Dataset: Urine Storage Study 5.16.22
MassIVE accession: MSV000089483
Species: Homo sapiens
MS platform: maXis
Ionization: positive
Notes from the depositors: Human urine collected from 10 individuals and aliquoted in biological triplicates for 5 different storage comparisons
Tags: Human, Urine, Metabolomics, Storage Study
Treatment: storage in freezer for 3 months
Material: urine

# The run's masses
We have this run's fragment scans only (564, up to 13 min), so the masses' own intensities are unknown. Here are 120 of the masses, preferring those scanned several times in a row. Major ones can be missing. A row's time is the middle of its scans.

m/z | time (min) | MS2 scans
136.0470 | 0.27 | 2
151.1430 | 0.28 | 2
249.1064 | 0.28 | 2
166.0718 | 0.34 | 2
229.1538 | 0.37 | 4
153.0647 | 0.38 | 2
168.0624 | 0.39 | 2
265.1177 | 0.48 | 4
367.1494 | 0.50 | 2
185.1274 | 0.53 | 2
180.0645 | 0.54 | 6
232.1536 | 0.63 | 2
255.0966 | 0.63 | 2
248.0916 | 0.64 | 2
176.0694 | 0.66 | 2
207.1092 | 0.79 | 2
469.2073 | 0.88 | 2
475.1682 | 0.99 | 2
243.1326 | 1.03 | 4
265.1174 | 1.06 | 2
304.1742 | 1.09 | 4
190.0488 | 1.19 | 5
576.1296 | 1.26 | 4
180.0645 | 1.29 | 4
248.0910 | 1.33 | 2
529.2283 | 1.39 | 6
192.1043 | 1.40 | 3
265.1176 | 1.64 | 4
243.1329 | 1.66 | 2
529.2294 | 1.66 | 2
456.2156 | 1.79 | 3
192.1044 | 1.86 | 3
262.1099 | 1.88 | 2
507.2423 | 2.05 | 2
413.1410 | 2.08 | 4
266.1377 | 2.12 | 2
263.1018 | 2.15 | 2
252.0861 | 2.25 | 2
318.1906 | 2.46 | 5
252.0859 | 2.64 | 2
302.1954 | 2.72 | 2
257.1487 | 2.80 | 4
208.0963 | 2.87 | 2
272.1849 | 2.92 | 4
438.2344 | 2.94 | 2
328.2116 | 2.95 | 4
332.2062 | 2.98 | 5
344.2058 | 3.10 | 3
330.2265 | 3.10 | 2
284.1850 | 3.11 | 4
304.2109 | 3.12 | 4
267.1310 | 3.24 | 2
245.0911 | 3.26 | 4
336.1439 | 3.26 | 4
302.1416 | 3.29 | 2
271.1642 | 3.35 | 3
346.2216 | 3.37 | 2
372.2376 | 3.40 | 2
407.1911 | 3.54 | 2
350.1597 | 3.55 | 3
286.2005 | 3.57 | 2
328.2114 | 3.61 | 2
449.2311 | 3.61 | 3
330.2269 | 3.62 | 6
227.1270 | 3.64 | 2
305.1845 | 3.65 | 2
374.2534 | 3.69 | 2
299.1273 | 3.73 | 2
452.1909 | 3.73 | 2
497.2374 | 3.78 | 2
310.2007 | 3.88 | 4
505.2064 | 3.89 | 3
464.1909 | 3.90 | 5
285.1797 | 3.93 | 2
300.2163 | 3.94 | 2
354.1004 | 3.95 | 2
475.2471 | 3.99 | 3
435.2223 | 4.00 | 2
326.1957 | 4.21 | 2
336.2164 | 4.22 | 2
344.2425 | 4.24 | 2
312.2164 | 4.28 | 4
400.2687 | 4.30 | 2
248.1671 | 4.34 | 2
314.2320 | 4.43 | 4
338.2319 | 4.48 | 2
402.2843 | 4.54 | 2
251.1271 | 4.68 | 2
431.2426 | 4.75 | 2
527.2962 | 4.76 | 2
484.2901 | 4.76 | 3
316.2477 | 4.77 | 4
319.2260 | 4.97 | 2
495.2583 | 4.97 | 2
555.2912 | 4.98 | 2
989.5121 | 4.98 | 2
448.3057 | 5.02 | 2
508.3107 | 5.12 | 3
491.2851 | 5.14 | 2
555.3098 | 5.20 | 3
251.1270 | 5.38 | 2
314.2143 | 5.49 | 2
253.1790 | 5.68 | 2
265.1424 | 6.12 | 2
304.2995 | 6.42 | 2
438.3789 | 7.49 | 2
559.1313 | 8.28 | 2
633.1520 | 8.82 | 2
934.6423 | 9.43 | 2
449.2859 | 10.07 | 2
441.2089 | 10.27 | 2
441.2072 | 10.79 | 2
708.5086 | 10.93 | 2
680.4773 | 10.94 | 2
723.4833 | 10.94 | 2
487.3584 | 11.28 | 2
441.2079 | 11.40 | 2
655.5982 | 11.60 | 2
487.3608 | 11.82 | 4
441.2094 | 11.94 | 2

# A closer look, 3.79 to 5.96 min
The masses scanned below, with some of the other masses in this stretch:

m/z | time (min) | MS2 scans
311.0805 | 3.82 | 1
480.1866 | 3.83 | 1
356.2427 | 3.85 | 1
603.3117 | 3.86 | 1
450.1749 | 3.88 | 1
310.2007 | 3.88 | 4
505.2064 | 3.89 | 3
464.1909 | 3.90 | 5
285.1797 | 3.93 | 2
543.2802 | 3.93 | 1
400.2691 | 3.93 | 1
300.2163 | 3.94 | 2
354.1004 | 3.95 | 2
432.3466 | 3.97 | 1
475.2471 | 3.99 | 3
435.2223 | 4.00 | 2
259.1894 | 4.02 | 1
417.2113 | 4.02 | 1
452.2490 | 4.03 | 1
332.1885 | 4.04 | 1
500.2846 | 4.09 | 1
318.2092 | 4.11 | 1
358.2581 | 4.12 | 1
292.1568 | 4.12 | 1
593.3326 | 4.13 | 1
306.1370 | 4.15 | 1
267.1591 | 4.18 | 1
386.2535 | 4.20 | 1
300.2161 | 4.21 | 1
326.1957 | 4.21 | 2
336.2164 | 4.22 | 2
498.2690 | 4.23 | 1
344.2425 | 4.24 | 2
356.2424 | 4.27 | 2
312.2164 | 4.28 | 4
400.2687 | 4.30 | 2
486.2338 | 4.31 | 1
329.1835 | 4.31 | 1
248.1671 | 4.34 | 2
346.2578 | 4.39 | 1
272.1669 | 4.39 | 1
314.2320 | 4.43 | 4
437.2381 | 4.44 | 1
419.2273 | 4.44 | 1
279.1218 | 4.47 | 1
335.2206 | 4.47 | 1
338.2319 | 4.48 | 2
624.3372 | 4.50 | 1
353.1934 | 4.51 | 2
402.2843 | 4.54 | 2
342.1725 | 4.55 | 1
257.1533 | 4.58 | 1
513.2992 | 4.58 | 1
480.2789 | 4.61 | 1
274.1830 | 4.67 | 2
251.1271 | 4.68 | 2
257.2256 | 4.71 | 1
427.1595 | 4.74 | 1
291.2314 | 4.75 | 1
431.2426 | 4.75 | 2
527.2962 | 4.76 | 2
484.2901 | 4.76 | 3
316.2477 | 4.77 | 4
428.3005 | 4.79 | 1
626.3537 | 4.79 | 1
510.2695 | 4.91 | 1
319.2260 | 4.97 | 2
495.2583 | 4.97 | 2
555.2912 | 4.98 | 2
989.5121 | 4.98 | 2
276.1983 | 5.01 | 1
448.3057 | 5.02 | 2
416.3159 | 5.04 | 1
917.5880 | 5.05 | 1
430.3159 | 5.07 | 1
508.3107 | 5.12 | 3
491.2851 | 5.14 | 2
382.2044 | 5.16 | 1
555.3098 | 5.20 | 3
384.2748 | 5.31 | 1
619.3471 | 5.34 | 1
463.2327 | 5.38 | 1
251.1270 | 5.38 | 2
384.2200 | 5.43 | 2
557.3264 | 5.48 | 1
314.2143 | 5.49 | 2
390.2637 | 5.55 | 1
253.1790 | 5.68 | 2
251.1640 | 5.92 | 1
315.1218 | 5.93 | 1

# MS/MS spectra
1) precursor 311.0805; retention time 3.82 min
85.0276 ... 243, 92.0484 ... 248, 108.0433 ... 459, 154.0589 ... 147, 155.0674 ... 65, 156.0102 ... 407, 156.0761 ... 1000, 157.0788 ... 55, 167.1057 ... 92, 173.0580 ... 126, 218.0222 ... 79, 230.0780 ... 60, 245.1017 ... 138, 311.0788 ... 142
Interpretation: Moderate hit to Sulfadimethoxine, c1cc(S(=O)(=O)Nc2cc(OC)nc(OC)n2)ccc1N; C12H14N4O4S as [M+H]+. The formula is firmer than the structure. Alternative with the same formula: Sulfadoxine (COc1ncnc(NS(=O)(=O)c2ccc(N)cc2)c1OC).
Fragment ions: 92.0484: C6H6N+ | 108.0433: C6H6NO+ | 154.0589: C6H8N3O2+ loss of C6H7NO2S | 156.0102: C6H6NO2S+ loss of C6H9N3O2 | 156.0761: C6H10N3O2+ loss of C6H5NO2S | 218.0222: C6H8N3O4S+ loss of C6H7N | 245.1017: C12H13N4O2+ loss of H2O2S | 311.0788: C12H15N4O4S+ (precursor)

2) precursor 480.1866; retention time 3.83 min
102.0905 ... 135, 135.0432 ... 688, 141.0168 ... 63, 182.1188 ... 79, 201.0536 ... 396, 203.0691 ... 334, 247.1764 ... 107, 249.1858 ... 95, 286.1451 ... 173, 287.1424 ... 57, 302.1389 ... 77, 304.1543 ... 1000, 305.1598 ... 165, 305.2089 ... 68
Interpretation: Mass differences fit C6H8O6 to 304.1543. Fragments with one fitting formula: 102.0905 C5H12NO+.

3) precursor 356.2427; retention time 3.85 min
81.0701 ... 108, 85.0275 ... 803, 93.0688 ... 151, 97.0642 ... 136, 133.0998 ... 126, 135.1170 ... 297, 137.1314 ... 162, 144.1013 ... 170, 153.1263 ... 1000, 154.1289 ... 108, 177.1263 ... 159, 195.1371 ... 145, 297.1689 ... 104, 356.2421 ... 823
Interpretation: CAR 12:2;O, C19H33NO5, [M+H]+; acylcarnitine by its class-specific fragments. The places of the oxygens and of any double bond are not determined.
Fragment ions: 81.0701: C6H9+ | 85.0275: C4H5O2+ | 93.0688: C7H9+ | 97.0642: C6H9O+ | 133.0998: C10H13+ | 137.1314: C10H17+ | 144.1013: C7H14NO2+ | 153.1263: C10H17O+ | 177.1263: C12H17O+ loss of C7H17NO4 | 195.1371: C12H19O2+ loss of C7H15NO3

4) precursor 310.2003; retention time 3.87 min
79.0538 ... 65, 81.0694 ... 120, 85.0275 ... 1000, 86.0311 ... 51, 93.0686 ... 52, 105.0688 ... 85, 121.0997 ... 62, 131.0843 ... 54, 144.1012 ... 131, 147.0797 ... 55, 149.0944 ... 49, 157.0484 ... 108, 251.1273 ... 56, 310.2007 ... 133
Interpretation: acylcarnitine; CAR 10:3; C17H27NO4; [M+H]+. The chain is known only by its carbons and double bonds.
Fragment ions: 79.0538: C6H7+ | 81.0694: C6H9+ | 85.0275: C4H5O2+ | 93.0686: C7H9+ | 105.0688: C8H9+ | 121.0997: C9H13+ loss of C8H15NO4 | 131.0843: C10H11+ loss of C7H17NO4 | 144.1012: C7H14NO2+ loss of C10H14O2 | 147.0797: C10H11O+ loss of C7H17NO3 | 149.0944: C10H13O+ loss of C7H15NO3 | 157.0484: C7H9O4+ loss of C10H19N | 310.2007: C17H28NO4+ (precursor)

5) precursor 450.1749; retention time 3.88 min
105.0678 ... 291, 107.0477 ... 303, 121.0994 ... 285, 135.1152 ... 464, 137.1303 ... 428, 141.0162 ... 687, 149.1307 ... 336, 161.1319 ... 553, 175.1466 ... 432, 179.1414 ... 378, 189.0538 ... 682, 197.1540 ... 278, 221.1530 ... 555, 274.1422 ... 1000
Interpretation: C22H28NO9+; most likely C22H27NO9 as [M+H]+. No structure assigned. A better scan would help confirm this. Estimated probability 0.90.
Fragment ions: 107.0477: C7H7O+ | 121.0994: C9H13+ | 135.1152: C10H15+ | 141.0162: C6H5O4+ | 149.1307: C11H17+ | 161.1319: C12H17+ | 175.1466: C13H19+ | 179.1414: C12H19O+ | 189.0538: C11H9O3+ | 274.1422: C16H20NO3+ loss of C6H8O6
Chance of each structure for C22H27NO9 [M+H]+: O=C(O)C1OC(Oc2cc(C=CC=CC(=O)N3CCCCC3)ccc2O)C(O)C(O)C1O 0.17 | O=C(O)C1OC(Oc2ccc(C=CC=CC(=O)N3CCCCC3)cc2O)C(O)C(O)C1O (in silico) 0.06 | something else 0.77

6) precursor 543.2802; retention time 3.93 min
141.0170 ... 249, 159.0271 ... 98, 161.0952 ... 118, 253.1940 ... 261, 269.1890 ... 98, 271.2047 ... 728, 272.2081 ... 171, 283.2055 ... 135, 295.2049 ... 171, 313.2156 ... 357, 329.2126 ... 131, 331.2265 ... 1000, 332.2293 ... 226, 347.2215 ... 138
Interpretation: Tentative composition C27H43O11+. This spectrum alone may not be enough to confirm it.

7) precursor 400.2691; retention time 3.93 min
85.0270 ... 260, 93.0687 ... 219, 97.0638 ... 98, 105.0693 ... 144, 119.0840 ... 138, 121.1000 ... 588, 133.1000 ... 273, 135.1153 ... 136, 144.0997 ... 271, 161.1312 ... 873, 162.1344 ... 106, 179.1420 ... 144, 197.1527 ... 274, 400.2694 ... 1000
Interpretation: Formula candidates: C21H38NO6+ 0.66. If C21H38NO6+: assigned ions: 197.1527 C12H21O2+, 179.1420 C12H19O+, 161.1312 C12H17+, 135.1153 C10H15+, 133.1000 C10H13+, 121.1000 C9H13+, 119.0840 C9H11+, 105.0693 C8H9+, 97.0638 C6H9O+, 93.0687 C7H9+, 85.0270 C4H5O2+.

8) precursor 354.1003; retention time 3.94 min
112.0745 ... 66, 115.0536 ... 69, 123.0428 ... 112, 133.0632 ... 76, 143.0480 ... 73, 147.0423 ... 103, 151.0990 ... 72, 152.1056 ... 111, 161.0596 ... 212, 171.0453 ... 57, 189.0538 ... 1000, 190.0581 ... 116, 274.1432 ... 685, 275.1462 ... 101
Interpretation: C16H20NO6S+; most likely C16H19NO6S as [M+H]+. No structure assigned. Estimated probability 0.99.
Fragment ions: 112.0745: C6H10NO+ | 115.0536: C9H7+ | 123.0428: C7H7O2+ | 133.0632: C9H9O+ | 143.0480: C10H7O+ | 147.0423: C9H7O2+ | 152.1056: C9H14NO+ | 171.0453: C8H11O2S+ loss of C8H9NO4 | 189.0538: C11H9O3+ loss of C5H11NO3S
Chance of each structure for C16H19NO6S [M+H]+: O=C(C=CC=Cc1ccc(O)c(OS(=O)(=O)O)c1)N1CCCCC1 (in silico) 0.08 | O=C(C=CC=Cc1ccc(OS(=O)(=O)O)c(O)c1)N1CCCCC1 (in silico) 0.07 | something else 0.85

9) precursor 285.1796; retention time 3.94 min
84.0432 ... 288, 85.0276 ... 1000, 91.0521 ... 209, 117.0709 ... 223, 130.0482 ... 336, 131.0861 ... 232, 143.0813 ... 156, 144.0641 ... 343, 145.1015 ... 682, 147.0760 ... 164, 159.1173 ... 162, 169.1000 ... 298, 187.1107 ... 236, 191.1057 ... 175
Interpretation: C14H25N2O4+; most likely C14H24N2O4 as [M+H]+. No structure assigned. Estimated probability 0.74. Class: Carboxylic acids and derivatives. A better scan would help confirm this.
Fragment ions: 84.0432: C4H6NO+ | 85.0276: C4H5O2+ | 130.0482: C5H8NO3+ loss of C9H17NO | 144.0641: C6H10NO3+ loss of C8H15NO | 147.0760: C5H11N2O3+ loss of C9H14O | 169.1000: C13H13+ | 187.1107: C13H15O+ | 191.1057: C12H15O2+
Chance of each structure: CCCCCC=CC(=O)NC(CCC(N)=O)C(=O)OC as [M+H]+ (in silico) 0.12 | CCCCCC(O)CC(=O)NC(CCC(N)=O)C(=O)OC as [M+H-H2O]+ (in silico) 0.04 | something else 0.84

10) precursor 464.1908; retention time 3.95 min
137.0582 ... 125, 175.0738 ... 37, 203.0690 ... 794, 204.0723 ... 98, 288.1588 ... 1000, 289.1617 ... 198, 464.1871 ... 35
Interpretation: Ion formula C23H30NO9+; adduct and structure open.

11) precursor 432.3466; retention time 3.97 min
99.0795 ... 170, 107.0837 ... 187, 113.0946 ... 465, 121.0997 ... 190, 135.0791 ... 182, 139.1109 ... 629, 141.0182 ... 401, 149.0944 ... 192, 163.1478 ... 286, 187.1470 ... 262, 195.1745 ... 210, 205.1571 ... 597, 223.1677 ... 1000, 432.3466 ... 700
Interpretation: Formula candidates: C27H46NO3+ 0.67. Top candidate: [M+H]+ of C27H45NO3. If C27H46NO3+: fragments: 223.1677 C14H23O2+, 205.1571 C14H21O+, 187.1470 C14H19+, 149.0944 C10H13O+, 139.1109 C9H15O+, 135.0791 C9H11O+, 121.0997 C9H13+, 113.0946 C7H13O+, 107.0837 C8H11+, 99.0795 C6H11O+.

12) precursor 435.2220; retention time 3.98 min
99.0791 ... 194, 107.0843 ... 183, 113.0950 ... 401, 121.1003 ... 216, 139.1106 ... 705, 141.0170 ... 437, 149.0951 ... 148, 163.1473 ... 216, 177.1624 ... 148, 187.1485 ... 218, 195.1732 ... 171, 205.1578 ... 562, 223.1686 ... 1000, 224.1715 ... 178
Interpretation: C20H35O10+; most likely C20H34O10 as [M+H]+. No structure assigned. Estimated probability 0.90.
Fragment ions: 99.0791: C6H11O+ | 107.0843: C8H11+ | 113.0950: C7H13O+ | 121.1003: C9H13+ | 139.1106: C9H15O+ | 141.0170: C6H5O4+ | 149.0951: C10H13O+ | 163.1473: C12H19+ | 177.1624: C13H21+ | 195.1732: C13H23O+ | 205.1578: C14H21O+

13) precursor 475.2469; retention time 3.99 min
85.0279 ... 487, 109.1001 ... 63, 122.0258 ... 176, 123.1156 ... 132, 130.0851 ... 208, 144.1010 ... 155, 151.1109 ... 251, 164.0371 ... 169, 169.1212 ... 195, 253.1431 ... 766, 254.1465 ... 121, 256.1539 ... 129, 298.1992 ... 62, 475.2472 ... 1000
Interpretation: Fragments with one fitting formula: 169.1212 C10H17O2+, 151.1109 C10H15O+, 144.1010 C7H14NO2+, 123.1156 C9H15+, 109.1001 C8H13+, 85.0279 C4H5O2+.

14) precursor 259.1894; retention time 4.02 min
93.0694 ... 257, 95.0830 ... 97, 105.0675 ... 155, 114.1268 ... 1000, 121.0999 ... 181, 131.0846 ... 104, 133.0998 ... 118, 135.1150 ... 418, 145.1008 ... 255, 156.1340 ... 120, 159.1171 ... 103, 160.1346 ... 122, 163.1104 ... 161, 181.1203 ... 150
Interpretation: Tentative composition C14H27O4+. Estimated probability 0.63.
Fragment ions: 93.0694: C7H9+ | 121.0999: C9H13+ | 131.0846: C10H11+ | 133.0998: C10H13+ | 135.1150: C10H15+ | 145.1008: C11H13+ | 163.1104: C11H15O+ | 181.1203: C11H17O2+
Chance of each structure for C14H26O4 [M+H]+: COCC=CC1(O)CCCCC1CC(OC)OC 0.14 | something else 0.86

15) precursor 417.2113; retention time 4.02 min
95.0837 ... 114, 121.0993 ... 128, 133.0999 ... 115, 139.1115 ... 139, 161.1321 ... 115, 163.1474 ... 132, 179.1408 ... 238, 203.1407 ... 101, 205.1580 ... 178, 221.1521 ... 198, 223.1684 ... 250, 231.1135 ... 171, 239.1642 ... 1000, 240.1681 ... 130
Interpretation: Tentative composition C20H33O9+. A better scan would help confirm this. Estimated probability 0.87.
Fragment ions: 95.0837: C7H11+ | 121.0993: C9H13+ | 133.0999: C10H13+ | 139.1115: C9H15O+ | 163.1474: C12H19+ | 179.1408: C12H19O+ | 203.1407: C14H19O+ | 205.1580: C14H21O+ | 221.1521: C14H21O2+ loss of C6H12O7 | 223.1684: C14H23O2+ loss of C6H10O7

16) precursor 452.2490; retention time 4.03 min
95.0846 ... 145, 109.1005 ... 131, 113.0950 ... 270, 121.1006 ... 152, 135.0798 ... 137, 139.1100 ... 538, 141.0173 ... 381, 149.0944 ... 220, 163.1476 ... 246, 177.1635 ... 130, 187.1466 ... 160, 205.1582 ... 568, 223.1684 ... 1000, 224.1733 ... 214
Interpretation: Comes out with scan 12, and the two masses fit one molecule, C20H34O10, as [M+H]+ there and [M+NH4]+ here. The ion is then C20H38NO10+.
Fragment ions: 95.0846: C7H11+ | 109.1005: C8H13+ | 113.0950: C7H13O+ | 121.1006: C9H13+ | 135.0798: C9H11O+ | 139.1100: C9H15O+ | 141.0173: C6H5O4+ | 149.0944: C10H13O+ | 163.1476: C12H19+ | 187.1466: C14H19+ | 223.1684: C14H23O2+

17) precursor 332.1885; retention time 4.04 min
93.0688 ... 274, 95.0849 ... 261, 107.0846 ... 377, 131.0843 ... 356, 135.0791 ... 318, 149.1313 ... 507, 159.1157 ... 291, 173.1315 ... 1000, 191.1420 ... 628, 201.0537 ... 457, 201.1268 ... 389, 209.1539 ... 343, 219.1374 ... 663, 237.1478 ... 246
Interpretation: Ion formula C16H30NO4S+; adduct and structure open. Estimated probability 0.90.
Fragment ions: 93.0688: C7H9+ | 95.0849: C7H11+ | 107.0846: C8H11+ | 131.0843: C10H11+ | 135.0791: C9H11O+ | 149.1313: C11H17+ loss of C5H13NO4S | 159.1157: C12H15+ | 173.1315: C13H17+ | 191.1420: C13H19O+

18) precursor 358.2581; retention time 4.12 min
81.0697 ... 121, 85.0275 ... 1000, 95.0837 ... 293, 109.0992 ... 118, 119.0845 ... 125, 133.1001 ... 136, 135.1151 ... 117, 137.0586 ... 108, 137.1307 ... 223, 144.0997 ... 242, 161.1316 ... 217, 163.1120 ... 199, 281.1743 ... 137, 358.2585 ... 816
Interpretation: [M+H]+ of CAR 12:1;O, C19H35NO5 (rule-based lipid annotation). Only the carbons, unsaturation and extra oxygens of the chain are known.
Fragment ions: 81.0697: C6H9+ | 85.0275: C4H5O2+ | 95.0837: C7H11+ | 119.0845: C9H11+ | 133.1001: C10H13+ | 135.1151: C10H15+ | 137.0586: C8H9O2+ | 137.1307: C10H17+ | 144.0997: C7H14NO2+ | 161.1316: C12H17+ | 358.2585: C19H36NO5+ (precursor)

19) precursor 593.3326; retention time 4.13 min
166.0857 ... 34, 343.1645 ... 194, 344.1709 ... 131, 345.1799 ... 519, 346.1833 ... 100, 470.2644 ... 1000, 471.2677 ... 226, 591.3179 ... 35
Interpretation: C33H45N4O6+; most likely C33H44N4O6 as [M+H]+. No structure assigned. Estimated probability 0.99.
Fragment ions: 344.1709: C19H24N2O4+• | 345.1799: C22H23N3O+• | 470.2644: C31H36NO3+ loss of C2H9N3O3
Chance of each structure for C33H44N4O6 [M+H]+: Urobilinogen, CCC1=C(C)C(Cc2[nH]c(Cc3[nH]c(CC4NC(=O)C(C)=C4CC)c(C)c3CCC(=O)O)c(CCC(=O)O)c2C)NC1=O 0.49 | CCC1=C(C)C(Cc2[nH]c(Cc3[nH]c(CC4NC(=O)C(CC)=C4C)c(C)c3CCC(=O)O)c(CCC(=O)O)c2C)NC1=O 0.03 | CCC=C(C)C(Cc1[nH]c(C=C2N=C(CC3NC(=O)C(C)=C3CC)C(C)=C2CCC(=O)O)c(CCC(=O)O)c1C)NC=O 0.03 | something else 0.45

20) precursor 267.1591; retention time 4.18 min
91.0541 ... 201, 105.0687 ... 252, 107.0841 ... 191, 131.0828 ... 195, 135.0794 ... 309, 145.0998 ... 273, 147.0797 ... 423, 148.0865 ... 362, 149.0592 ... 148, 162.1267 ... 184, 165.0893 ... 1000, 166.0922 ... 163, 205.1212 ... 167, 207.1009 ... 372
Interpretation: C15H23O4+; most likely C15H22O4 as [M+H]+. No structure assigned. Estimated probability 0.82.
Fragment ions: 91.0541: C7H7+ loss of C8H16O4 | 105.0687: C8H9+ loss of C7H14O4 | 107.0841: C8H11+ loss of C7H12O4 | 135.0794: C9H11O+ loss of C6H12O3 | 145.0998: C11H13+ loss of C4H10O4 | 147.0797: C10H11O+ loss of C5H12O3 | 148.0865: C10H12O+• | 149.0592: C9H9O2+ loss of C6H14O2 | 165.0893: C10H13O2+ loss of C5H10O2 | 205.1212: C13H17O2+ loss of C2H6O2

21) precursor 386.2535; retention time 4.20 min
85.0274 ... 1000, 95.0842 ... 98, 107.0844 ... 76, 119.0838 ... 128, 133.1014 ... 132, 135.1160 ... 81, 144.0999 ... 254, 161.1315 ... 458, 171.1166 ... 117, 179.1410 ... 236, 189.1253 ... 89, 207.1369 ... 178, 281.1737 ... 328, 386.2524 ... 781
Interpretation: [M+H]+ of CAR 13:2;O2, C20H35NO6 (rule-based lipid annotation). Only the carbons, unsaturation and extra oxygens of the chain are known.
Fragment ions: 85.0274: C4H5O2+ | 95.0842: C7H11+ | 107.0844: C8H11+ | 119.0838: C9H11+ | 135.1160: C10H15+ | 144.0999: C7H14NO2+ | 161.1315: C12H17+ | 179.1410: C12H19O+ | 189.1253: C13H17O+ | 207.1369: C13H19O2+ loss of C7H17NO4 | 281.1737: C16H25O4+ loss of C4H11NO2 | 386.2524: C20H36NO6+ (precursor)

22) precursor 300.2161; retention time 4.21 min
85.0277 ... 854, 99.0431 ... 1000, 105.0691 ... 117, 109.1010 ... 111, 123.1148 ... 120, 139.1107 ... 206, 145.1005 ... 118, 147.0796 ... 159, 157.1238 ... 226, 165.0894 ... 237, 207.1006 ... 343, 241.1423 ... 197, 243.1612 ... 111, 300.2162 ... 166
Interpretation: Level 3: CAR 9:1 | C16H29NO4 | [M+H]+. Double-bond position and branching are not determined.
Fragment ions: 85.0277: C4H5O2+ | 99.0431: C5H7O2+ | 105.0691: C8H9+ | 109.1010: C8H13+ loss of C8H17NO4 | 123.1148: C9H15+ loss of C7H15NO4 | 139.1107: C9H15O+ loss of C7H15NO3 | 145.1005: C11H13+ | 147.0796: C10H11O+ | 165.0894: C10H13O2+ | 241.1423: C13H21O4+ loss of C3H9N | 300.2162: C16H30NO4+ (precursor)

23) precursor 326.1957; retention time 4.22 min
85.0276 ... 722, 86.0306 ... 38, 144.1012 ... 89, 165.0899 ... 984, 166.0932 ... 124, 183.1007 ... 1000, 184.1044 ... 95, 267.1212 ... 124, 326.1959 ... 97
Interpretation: Fragments are those of a acylcarnitine. Mass fits CAR 10:3;O, C17H27NO5, as [M+H]+. The places of the oxygens and of any double bond are not determined.
Fragment ions: 85.0276: C4H5O2+ | 144.1012: C7H14NO2+ loss of C10H14O3 | 165.0899: C10H13O2+ loss of C7H15NO3 | 183.1007: C10H15O3+ loss of C7H13NO2 | 267.1212: C14H19O5+ loss of C3H9N | 326.1959: C17H28NO5+ (precursor)

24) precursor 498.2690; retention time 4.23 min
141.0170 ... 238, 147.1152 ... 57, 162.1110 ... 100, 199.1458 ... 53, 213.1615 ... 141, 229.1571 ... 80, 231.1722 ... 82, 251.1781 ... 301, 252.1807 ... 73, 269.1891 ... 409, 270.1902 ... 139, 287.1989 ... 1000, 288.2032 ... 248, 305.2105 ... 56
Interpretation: C25H40NO9+; most likely C25H36O9 as [M+NH4]+. No structure assigned. Estimated probability 0.91.
Fragment ions: 141.0170: C6H5O4+ | 147.1152: C11H15+ | 162.1110: C7H16NO3+ | 199.1458: C15H19+ | 213.1615: C16H21+ | 229.1571: C16H21O+ | 231.1722: C16H23O+ | 251.1781: C19H23+ | 269.1891: C19H25O+ | 287.1989: C19H27O2+
Chance of each structure for C25H36O9 [M+NH4]+: 11-Oxo-androsterone glucuronide, CC12CC(=O)C3C(CCC4CC(OC5OC(C(=O)O)C(O)C(O)C5O)CCC43C)C1CCC2=O 0.10 | something else 0.90

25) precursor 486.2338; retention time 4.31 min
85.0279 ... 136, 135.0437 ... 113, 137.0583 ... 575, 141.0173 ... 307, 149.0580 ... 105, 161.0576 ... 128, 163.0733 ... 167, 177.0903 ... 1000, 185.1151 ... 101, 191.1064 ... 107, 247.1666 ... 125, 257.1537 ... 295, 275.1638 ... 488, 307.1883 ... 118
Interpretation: Ion formula C23H36NO10+; adduct and structure open. Estimated probability 0.99.
Fragment ions: 85.0279: C4H5O2+ | 135.0437: C8H7O2+ | 137.0583: C8H9O2+ | 141.0173: C6H5O4+ | 149.0580: C9H9O2+ | 161.0576: C10H9O2+ | 163.0733: C10H11O2+ | 177.0903: C11H13O2+ | 185.1151: C10H17O3+ | 247.1666: C16H23O2+ | 275.1638: C20H21N+• | 307.1883: C18H27O4+ loss of C5H9NO6

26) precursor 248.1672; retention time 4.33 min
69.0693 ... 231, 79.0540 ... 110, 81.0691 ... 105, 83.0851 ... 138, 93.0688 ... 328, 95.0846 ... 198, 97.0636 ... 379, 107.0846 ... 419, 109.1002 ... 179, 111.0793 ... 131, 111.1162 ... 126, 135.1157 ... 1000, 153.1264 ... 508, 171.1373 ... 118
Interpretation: Ion formula C12H26NO2S+; adduct and structure open. Another ion of the same compound would help confirm this. Estimated probability 0.97.
Fragment ions: 69.0693: C5H9+ loss of C7H17NO2S | 79.0540: C6H7+ | 81.0691: C6H9+ | 83.0851: C6H11+ loss of C6H15NO2S | 93.0688: C7H9+ | 95.0846: C7H11+ | 97.0636: C6H9O+ | 107.0846: C8H11+ | 109.1002: C8H13+ | 111.0793: C7H11O+ | 111.1162: C8H15+ loss of C4H11NO2S | 135.1157: C10H15+ | 153.1264: C10H17O+ | 171.1373: C10H19O2+ loss of C2H7NS

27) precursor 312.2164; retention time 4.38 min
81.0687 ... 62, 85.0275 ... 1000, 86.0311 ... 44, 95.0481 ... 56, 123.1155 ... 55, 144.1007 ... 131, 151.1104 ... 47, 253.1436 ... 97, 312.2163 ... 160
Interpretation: Ion formula C17H30NO4+; adduct and structure open. Estimated probability 1.00. Class: Fatty Acyls.
Fragment ions: 81.0687: C6H9+ | 85.0275: C4H5O2+ | 95.0481: C6H7O+ | 123.1155: C9H15+ loss of C8H15NO4 | 144.1007: C7H14NO2+ loss of C10H16O2 | 151.1104: C10H15O+ loss of C7H15NO3 | 312.2163: C17H30NO4+ (precursor)

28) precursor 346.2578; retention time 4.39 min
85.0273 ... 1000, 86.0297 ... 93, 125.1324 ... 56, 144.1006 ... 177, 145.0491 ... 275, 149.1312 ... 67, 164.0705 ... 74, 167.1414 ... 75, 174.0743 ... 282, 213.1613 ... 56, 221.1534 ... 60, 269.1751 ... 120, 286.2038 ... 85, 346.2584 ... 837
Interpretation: acylcarnitine; CAR 11:0;O; C18H35NO5; [M+H]+.
Fragment ions: 85.0273: C4H5O2+ | 125.1324: C9H17+ | 144.1006: C7H14NO2+ | 145.0491: C6H9O4+ | 149.1312: C11H17+ | 167.1414: C11H19O+ loss of C7H17NO4 | 174.0743: C7H12NO4+ loss of C11H24O | 213.1613: C16H21+ | 346.2584: C18H36NO5+ (precursor)

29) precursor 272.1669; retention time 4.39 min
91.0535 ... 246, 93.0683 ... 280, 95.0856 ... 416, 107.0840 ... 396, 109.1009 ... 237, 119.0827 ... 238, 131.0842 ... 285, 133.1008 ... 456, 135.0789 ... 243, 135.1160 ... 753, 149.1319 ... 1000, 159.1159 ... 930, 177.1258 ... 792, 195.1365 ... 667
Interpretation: Formula candidates: C14H26NO2S+ 0.74. Top candidate: [M+H]+ of C14H25NO2S. If C14H26NO2S+: assigned product ions: 195.1365 C12H19O2+, 177.1258 C12H17O+, 159.1159 C12H15+, 149.1319 C11H17+, 135.1160 C10H15+, 135.0789 C9H11O+, 133.1008 C10H13+, 131.0842 C10H11+, 109.1009 C8H13+, 107.0840 C8H11+, 95.0856 C7H11+, 93.0683 C7H9+, 91.0535 C7H7+.

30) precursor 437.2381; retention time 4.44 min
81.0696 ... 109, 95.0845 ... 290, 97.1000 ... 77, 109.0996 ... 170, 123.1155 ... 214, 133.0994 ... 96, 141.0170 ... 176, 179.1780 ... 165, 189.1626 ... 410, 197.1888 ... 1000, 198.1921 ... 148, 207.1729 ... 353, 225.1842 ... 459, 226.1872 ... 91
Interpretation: C20H37O10+; most likely C20H36O10 as [M+H]+. No structure assigned. Estimated probability 0.99.
Fragment ions: 81.0696: C6H9+ | 95.0845: C7H11+ | 97.1000: C7H13+ | 109.0996: C8H13+ | 123.1155: C9H15+ | 133.0994: C10H13+ | 141.0170: C6H5O4+ | 179.1780: C13H23+ | 189.1626: C14H21+ | 197.1888: C13H25O+ | 207.1729: C14H23O+

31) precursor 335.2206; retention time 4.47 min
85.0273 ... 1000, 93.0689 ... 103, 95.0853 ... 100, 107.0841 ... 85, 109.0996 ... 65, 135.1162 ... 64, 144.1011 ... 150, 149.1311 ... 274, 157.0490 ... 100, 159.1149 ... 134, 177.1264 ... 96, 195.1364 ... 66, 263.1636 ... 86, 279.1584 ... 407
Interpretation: Ion formula C20H31O4+; adduct and structure open. Estimated probability 1.00.
Fragment ions: 85.0273: C4H5O2+ | 93.0689: C7H9+ | 95.0853: C7H11+ | 107.0841: C8H11+ | 109.0996: C8H13+ | 135.1162: C10H15+ | 149.1311: C11H17+ loss of C9H14O4 | 157.0490: C7H9O4+ loss of C13H22 | 159.1149: C12H15+ loss of C8H16O4 | 177.1264: C12H17O+ loss of C8H14O3 | 195.1364: C12H19O2+ loss of C8H12O2

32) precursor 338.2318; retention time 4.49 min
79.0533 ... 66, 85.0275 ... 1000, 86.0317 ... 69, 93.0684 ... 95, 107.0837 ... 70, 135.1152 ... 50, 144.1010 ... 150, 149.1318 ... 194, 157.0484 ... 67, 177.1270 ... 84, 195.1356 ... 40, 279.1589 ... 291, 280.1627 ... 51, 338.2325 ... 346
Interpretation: Level 3: CAR 12:3 | C19H31NO4 | [M+H]+. The chain is known only by its carbons and double bonds.
Fragment ions: 79.0533: C6H7+ | 85.0275: C4H5O2+ | 93.0684: C7H9+ | 107.0837: C8H11+ | 135.1152: C10H15+ | 144.1010: C7H14NO2+ loss of C12H18O2 | 149.1318: C11H17+ loss of C8H15NO4 | 157.0484: C7H9O4+ loss of C12H23N | 195.1356: C12H19O2+ loss of C7H13NO2 | 338.2325: C19H32NO4+ (precursor)

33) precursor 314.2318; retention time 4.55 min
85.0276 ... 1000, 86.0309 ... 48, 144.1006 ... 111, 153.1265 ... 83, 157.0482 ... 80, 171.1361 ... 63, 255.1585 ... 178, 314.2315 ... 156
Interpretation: Level 3: CAR 10:1 | C17H31NO4 | [M+H]+. The chain is known only by its carbons and double bonds.
Fragment ions: 85.0276: C4H5O2+ | 144.1006: C7H14NO2+ loss of C10H18O2 | 153.1265: C10H17O+ loss of C7H15NO3 | 157.0482: C7H9O4+ loss of C10H23N | 171.1361: C10H19O2+ loss of C7H13NO2 | 314.2315: C17H32NO4+ (precursor)

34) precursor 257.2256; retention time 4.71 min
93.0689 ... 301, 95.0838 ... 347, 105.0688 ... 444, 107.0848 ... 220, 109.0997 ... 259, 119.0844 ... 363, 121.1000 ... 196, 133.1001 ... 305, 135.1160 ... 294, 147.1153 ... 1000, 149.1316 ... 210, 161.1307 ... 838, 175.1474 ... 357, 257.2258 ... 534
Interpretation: Ion formula C19H29+; adduct and structure open. Estimated probability 1.00.
Fragment ions: 93.0689: C7H9+ loss of C12H20 | 95.0838: C7H11+ loss of C12H18 | 105.0688: C8H9+ loss of C11H20 | 107.0848: C8H11+ loss of C11H18 | 109.0997: C8H13+ loss of C11H16 | 119.0844: C9H11+ loss of C10H18 | 121.1000: C9H13+ loss of C10H16 | 133.1001: C10H13+ loss of C9H16 | 135.1160: C10H15+ loss of C9H14 | 147.1153: C11H15+ loss of C8H14 | 149.1316: C11H17+ loss of C8H12 | 161.1307: C12H17+ loss of C7H12 | 175.1474: C13H19+ loss of C6H10 | 257.2258: C19H29+ (precursor)
Chance of each structure: Androstane-3,17-diol, CC12CCC3C(CCC4CC(O)CCC43C)C1CCC2O as [M+H-2H2O]+ 0.17 | CC12CCCC1C1CC=C3CC(O)CCC3(C)C1CC2 as [M+H-H2O]+ 0.09 | CC12CCCC=C1CCC1C2CCC2(C)C(O)CCC12 as [M+H-H2O]+ 0.09 | something else 0.65

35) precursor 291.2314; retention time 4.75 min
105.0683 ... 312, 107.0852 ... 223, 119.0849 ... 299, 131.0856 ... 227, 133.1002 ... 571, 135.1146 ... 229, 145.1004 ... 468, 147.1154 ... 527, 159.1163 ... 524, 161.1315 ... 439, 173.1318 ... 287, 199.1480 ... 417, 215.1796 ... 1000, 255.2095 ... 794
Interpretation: C19H31O2+; most likely C19H30O2 as [M+H]+. No structure assigned. Estimated probability 0.94.
Fragment ions: 105.0683: C8H9+ loss of C11H22O2 | 107.0852: C8H11+ loss of C11H20O2 | 119.0849: C9H11+ loss of C10H20O2 | 133.1002: C10H13+ loss of C9H18O2 | 145.1004: C11H13+ loss of C8H18O2 | 147.1154: C11H15+ loss of C8H16O2 | 159.1163: C12H15+ loss of C7H16O2 | 161.1315: C12H17+ loss of C7H14O2 | 173.1318: C13H17+ loss of C6H14O2 | 255.2095: C19H27+ loss of 2 H2O
Chance of each structure for C19H30O2 [M+H]+: Androsterone, CC12CCC3C(CCC4CC(O)CCC43C)C1CCC2=O 0.23 | CC12CCC(O)CC1CCC1C3CCC(=O)CC3CCC12 0.06 | 3-Hydroxyandrostan-16-one, CC12CCC3C(CCC4CC(O)CCC43C)C1CC(=O)C2 0.06 | CC12CCC3C(CCC4(C)C(=O)CCC34)C1CCC(O)C2 0.03 | something else 0.62

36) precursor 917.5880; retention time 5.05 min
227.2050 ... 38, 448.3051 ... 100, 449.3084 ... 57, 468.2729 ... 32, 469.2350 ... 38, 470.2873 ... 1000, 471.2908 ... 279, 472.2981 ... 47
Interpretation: Tentative composition C52H82N2NaO10+. Estimated probability 0.72.
Fragment ions: 470.2873: C28H40NO5+

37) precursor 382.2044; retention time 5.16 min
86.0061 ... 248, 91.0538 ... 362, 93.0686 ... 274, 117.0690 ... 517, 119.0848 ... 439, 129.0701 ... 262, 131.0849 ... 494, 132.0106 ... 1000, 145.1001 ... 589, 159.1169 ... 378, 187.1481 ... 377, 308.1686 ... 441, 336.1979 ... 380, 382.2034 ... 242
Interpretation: Tentative composition C20H32NO4S+. Estimated probability 0.80.
Fragment ions: 86.0061: C3H4NS+ | 91.0538: C7H7+ | 93.0686: C7H9+ | 117.0690: C9H9+ | 119.0848: C9H11+ | 131.0849: C10H11+ | 132.0106: C4H6NO2S+ | 145.1001: C11H13+ | 336.1979: C19H30NO2S+ loss of CH2O2 | 382.2034: C20H32NO4S+ (precursor)

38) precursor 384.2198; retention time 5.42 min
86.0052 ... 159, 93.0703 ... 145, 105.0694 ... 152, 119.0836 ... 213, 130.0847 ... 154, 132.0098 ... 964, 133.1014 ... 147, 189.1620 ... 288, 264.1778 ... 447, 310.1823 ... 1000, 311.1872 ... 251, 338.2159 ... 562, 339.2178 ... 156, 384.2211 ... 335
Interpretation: C20H34NO4S+; most likely C20H33NO4S as [M+H]+. No structure assigned. Estimated probability 0.93.
Fragment ions: 86.0052: C3H4NS+ | 105.0694: C8H9+ | 119.0836: C9H11+ | 130.0847: C6H12NO2+ | 132.0098: C4H6NO2S+ | 189.1620: C14H21+ loss of C6H13NO4S | 310.1823: C17H28NO2S+ loss of C3H6O2 | 384.2211: C20H34NO4S+ (precursor)

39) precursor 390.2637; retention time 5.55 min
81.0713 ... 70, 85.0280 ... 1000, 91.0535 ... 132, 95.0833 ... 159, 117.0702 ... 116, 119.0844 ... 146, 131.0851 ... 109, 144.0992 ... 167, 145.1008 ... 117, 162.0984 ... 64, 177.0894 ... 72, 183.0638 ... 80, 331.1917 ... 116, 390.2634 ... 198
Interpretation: Ion formula C23H36NO4+; adduct and structure open. Estimated probability 1.00.
Fragment ions: 85.0280: C4H5O2+ | 91.0535: C7H7+ | 119.0844: C9H11+ | 131.0851: C10H11+ | 145.1008: C11H13+ | 177.0894: C11H13O2+ | 183.0638: C9H11O4+ | 390.2634: C23H36NO4+ (precursor)

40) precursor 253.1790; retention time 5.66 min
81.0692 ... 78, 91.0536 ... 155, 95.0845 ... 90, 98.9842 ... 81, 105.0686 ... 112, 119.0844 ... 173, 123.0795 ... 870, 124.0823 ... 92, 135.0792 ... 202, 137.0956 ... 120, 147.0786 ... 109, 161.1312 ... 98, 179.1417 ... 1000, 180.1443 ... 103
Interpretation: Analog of 1,2-Dihydro-alpha-santonin (CC1=C2C3OC(=O)C(C)C3CCC2(C)CCC1=O); mass difference +4.0313, +H4. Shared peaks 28, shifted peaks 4. That gives C15H24O3 ([M+H]+). The scaffold is a hypothesis.
Fragment ions: 81.0692: C6H9+ loss of C9H16O3 | 91.0536: C7H7+ loss of C8H18O3 | 95.0845: C7H11+ loss of C8H14O3 | 105.0686: C8H9+ loss of C7H16O3 | 119.0844: C9H11+ loss of C6H14O3 | 123.0795: C8H11O+ loss of C7H14O2 | 135.0792: C9H11O+ loss of C6H14O2 | 137.0956: C9H13O+ loss of C6H12O2 | 161.1312: C12H17+ loss of C3H8O3 | 179.1417: C12H19O+ loss of C3H6O2

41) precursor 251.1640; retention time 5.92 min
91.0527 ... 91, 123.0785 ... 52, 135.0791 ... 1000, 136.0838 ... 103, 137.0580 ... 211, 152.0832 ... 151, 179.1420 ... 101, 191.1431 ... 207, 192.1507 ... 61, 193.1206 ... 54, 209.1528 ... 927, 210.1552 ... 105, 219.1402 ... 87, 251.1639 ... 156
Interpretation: Ion formula C15H23O3+; adduct and structure open. Estimated probability 0.99.
Fragment ions: 91.0527: C7H7+ loss of C8H16O3 | 123.0785: C8H11O+ loss of C7H12O2 | 135.0791: C9H11O+ loss of C6H12O2 | 137.0580: C8H9O2+ loss of C7H14O | 179.1420: C12H19O+ loss of C3H4O2 | 193.1206: C12H17O2+ loss of C3H6O | 209.1528: C13H21O2+ loss of C2H2O | 251.1639: C15H23O3+ (precursor)

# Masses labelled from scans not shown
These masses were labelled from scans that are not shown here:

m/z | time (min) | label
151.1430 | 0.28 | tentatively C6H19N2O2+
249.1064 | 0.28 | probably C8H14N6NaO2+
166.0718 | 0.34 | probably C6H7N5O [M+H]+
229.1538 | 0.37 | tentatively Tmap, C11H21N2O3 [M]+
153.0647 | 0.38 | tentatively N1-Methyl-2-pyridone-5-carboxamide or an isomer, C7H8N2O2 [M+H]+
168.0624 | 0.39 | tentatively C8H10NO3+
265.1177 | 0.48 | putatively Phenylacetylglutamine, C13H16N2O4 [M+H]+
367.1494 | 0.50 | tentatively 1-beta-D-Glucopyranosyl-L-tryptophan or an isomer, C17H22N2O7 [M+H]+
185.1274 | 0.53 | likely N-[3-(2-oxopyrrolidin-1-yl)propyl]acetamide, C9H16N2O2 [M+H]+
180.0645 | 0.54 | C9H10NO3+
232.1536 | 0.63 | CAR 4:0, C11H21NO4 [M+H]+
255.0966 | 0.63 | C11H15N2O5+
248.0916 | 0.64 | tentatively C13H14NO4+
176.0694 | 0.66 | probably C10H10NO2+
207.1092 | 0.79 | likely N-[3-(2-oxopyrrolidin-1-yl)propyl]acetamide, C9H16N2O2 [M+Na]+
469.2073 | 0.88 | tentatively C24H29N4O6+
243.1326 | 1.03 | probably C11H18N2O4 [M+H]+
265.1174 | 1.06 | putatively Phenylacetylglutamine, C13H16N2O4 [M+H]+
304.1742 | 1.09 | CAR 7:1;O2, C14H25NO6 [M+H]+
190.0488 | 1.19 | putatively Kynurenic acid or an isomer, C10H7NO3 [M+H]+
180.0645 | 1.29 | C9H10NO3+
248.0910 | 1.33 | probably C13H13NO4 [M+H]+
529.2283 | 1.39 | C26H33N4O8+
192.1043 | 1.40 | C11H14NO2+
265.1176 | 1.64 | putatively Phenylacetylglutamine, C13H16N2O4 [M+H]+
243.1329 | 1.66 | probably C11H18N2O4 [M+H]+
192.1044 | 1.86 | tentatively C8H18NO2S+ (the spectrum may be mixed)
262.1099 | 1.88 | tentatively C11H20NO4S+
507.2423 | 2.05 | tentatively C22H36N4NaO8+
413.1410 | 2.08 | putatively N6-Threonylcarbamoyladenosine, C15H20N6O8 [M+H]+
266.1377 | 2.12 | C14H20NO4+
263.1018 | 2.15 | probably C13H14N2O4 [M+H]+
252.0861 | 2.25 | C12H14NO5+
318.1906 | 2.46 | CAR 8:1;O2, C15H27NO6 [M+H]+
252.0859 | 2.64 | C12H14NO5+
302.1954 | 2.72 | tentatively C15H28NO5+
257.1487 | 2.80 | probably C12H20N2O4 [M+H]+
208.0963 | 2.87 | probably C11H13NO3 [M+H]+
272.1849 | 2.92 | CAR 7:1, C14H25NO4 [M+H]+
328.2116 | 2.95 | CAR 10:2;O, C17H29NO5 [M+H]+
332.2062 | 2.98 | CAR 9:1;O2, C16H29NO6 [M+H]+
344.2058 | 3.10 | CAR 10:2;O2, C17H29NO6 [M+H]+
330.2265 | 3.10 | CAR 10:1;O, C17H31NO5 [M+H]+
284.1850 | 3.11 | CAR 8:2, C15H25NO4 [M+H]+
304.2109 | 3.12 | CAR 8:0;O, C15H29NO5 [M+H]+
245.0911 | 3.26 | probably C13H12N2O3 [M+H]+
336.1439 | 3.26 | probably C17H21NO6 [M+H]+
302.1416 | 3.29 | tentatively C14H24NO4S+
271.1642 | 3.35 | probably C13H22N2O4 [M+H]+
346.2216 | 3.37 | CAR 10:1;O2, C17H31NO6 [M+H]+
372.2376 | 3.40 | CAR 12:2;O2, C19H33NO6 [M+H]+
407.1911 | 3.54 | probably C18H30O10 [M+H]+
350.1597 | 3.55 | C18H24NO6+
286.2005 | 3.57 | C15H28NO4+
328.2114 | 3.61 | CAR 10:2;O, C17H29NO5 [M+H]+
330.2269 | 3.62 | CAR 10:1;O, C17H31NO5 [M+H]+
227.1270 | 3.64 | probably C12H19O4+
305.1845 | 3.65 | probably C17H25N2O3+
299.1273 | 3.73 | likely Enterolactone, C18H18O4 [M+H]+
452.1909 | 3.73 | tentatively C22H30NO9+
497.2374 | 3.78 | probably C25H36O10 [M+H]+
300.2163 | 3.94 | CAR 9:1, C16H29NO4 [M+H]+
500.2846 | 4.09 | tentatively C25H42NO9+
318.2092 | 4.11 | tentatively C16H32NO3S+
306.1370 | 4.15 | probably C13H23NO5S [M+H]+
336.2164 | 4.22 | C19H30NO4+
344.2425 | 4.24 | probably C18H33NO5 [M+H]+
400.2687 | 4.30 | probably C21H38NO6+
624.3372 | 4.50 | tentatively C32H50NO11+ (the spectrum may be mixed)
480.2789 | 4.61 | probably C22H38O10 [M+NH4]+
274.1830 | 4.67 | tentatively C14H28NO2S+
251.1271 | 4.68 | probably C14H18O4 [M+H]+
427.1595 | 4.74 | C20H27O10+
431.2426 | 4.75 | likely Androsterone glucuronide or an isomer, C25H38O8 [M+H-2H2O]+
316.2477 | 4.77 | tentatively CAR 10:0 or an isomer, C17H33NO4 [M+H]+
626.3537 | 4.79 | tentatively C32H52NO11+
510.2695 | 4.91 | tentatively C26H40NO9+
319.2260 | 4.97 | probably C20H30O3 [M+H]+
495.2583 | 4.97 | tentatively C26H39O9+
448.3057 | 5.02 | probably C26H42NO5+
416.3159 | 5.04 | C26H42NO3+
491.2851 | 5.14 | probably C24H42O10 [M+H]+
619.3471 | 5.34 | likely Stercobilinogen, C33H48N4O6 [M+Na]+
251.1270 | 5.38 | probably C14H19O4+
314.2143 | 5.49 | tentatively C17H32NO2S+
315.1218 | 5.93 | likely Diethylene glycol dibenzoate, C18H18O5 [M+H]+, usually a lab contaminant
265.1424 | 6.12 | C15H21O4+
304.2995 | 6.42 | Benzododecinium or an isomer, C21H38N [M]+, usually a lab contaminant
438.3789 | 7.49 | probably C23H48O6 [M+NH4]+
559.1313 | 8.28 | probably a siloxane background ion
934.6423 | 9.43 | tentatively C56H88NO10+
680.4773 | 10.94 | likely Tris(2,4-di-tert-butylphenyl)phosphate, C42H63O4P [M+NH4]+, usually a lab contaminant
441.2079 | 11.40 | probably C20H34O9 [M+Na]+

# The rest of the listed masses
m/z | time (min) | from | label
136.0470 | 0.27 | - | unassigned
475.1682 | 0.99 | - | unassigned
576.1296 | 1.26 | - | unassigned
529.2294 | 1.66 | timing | probably [2M+H]+ of the molecule that gives 265.1176 (putatively Phenylacetylglutamine)
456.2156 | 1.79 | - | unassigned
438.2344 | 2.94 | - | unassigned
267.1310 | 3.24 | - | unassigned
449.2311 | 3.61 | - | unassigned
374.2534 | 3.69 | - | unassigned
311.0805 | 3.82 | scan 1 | tentatively Sulfadimethoxine or an isomer, C12H14N4O4S [M+H]+, often an added standard
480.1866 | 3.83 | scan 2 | unassigned
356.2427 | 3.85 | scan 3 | CAR 12:2;O, C19H33NO5 [M+H]+
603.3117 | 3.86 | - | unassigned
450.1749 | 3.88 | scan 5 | probably C22H27NO9 [M+H]+
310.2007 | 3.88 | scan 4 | CAR 10:3, C17H27NO4 [M+H]+
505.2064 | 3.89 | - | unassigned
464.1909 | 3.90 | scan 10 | probably C23H30NO9+
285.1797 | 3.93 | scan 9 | probably C14H24N2O4 [M+H]+
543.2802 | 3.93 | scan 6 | tentatively C27H43O11+
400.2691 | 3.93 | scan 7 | unassigned
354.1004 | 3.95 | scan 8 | probably C16H19NO6S [M+H]+
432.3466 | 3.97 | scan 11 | unassigned
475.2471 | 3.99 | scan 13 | unassigned
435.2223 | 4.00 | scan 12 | probably C20H34O10 [M+H]+
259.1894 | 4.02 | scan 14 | tentatively C14H27O4+
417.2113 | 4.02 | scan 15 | tentatively C20H33O9+
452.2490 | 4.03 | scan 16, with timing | probably [M+NH4]+ of the molecule that gives 435.2223 (C20H34O10)
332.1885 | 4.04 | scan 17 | C16H30NO4S+
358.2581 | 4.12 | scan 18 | CAR 12:1;O, C19H35NO5 [M+H]+
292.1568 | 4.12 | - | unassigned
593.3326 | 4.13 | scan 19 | probably C33H44N4O6 [M+H]+
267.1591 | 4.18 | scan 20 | probably C15H22O4 [M+H]+
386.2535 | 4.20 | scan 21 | CAR 13:2;O2, C20H35NO6 [M+H]+
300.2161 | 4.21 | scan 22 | CAR 9:1, C16H29NO4 [M+H]+
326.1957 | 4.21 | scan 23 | CAR 10:3;O, C17H27NO5 [M+H]+
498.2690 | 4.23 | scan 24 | probably C25H36O9 [M+NH4]+
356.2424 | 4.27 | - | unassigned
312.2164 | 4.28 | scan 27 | C17H30NO4+
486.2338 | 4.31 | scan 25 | C23H36NO10+
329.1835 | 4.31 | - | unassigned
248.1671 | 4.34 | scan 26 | probably C12H26NO2S+
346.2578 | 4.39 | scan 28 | CAR 11:0;O, C18H35NO5 [M+H]+
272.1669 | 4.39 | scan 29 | unassigned
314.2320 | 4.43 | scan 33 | CAR 10:1, C17H31NO4 [M+H]+
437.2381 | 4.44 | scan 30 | probably C20H36O10 [M+H]+
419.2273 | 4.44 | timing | probably [M+H-H2O]+ of the molecule that gives 437.2381 (C20H36O10)
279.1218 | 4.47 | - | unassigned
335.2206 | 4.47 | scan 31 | C20H31O4+
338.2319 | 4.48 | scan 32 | CAR 12:3, C19H31NO4 [M+H]+
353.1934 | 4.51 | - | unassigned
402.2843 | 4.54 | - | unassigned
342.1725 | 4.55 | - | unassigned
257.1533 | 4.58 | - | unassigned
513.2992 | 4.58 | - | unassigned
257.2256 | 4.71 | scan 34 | C19H29+
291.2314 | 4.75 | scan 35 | probably C19H30O2 [M+H]+
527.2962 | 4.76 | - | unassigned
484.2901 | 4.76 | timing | probably [M+NH4]+ of the molecule that gives 431.2426 (likely Androsterone glucuronide or an isomer)
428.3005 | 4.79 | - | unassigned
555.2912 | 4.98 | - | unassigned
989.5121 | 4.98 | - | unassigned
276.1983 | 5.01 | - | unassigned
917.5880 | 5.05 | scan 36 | tentatively C52H82N2NaO10+
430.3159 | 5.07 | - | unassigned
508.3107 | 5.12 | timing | probably [M+NH4]+ of the molecule that gives 491.2851 (C24H42O10)
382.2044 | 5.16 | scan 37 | tentatively C20H32NO4S+
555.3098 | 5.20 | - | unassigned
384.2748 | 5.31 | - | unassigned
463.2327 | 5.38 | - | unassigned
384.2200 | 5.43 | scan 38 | probably C20H33NO4S [M+H]+
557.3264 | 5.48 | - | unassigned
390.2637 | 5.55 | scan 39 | C23H36NO4+
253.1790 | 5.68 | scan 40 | probably C15H24O3 [M+H]+
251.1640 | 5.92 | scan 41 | C15H23O3+
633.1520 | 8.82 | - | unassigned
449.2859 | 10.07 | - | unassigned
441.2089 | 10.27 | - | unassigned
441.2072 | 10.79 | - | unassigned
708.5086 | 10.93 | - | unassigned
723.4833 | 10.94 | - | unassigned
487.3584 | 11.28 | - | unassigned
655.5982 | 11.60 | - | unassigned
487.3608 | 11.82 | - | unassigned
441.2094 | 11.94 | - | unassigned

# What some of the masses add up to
- At 1.64 min, 2 masses probably come from one molecule, putatively Phenylacetylglutamine (C13H16N2O4): 265.1176 [M+H]+ and 529.2294 [2M+H]+.
- At 4.00 min, 2 masses probably come from one molecule, C20H34O10: 435.2223 [M+H]+ and 452.2490 [M+NH4]+.
- At 4.44 min, 2 masses probably come from one molecule, C20H36O10: 437.2381 [M+H]+ and 419.2273 [M+H-H2O]+.
- At 4.75 min, 2 masses probably come from one molecule, likely Androsterone glucuronide or an isomer (C25H38O8): 431.2426 [M+H-2H2O]+ and 484.2901 [M+NH4]+.
- At 5.14 min, 2 masses probably come from one molecule, C24H42O10: 491.2851 [M+H]+ and 508.3107 [M+NH4]+.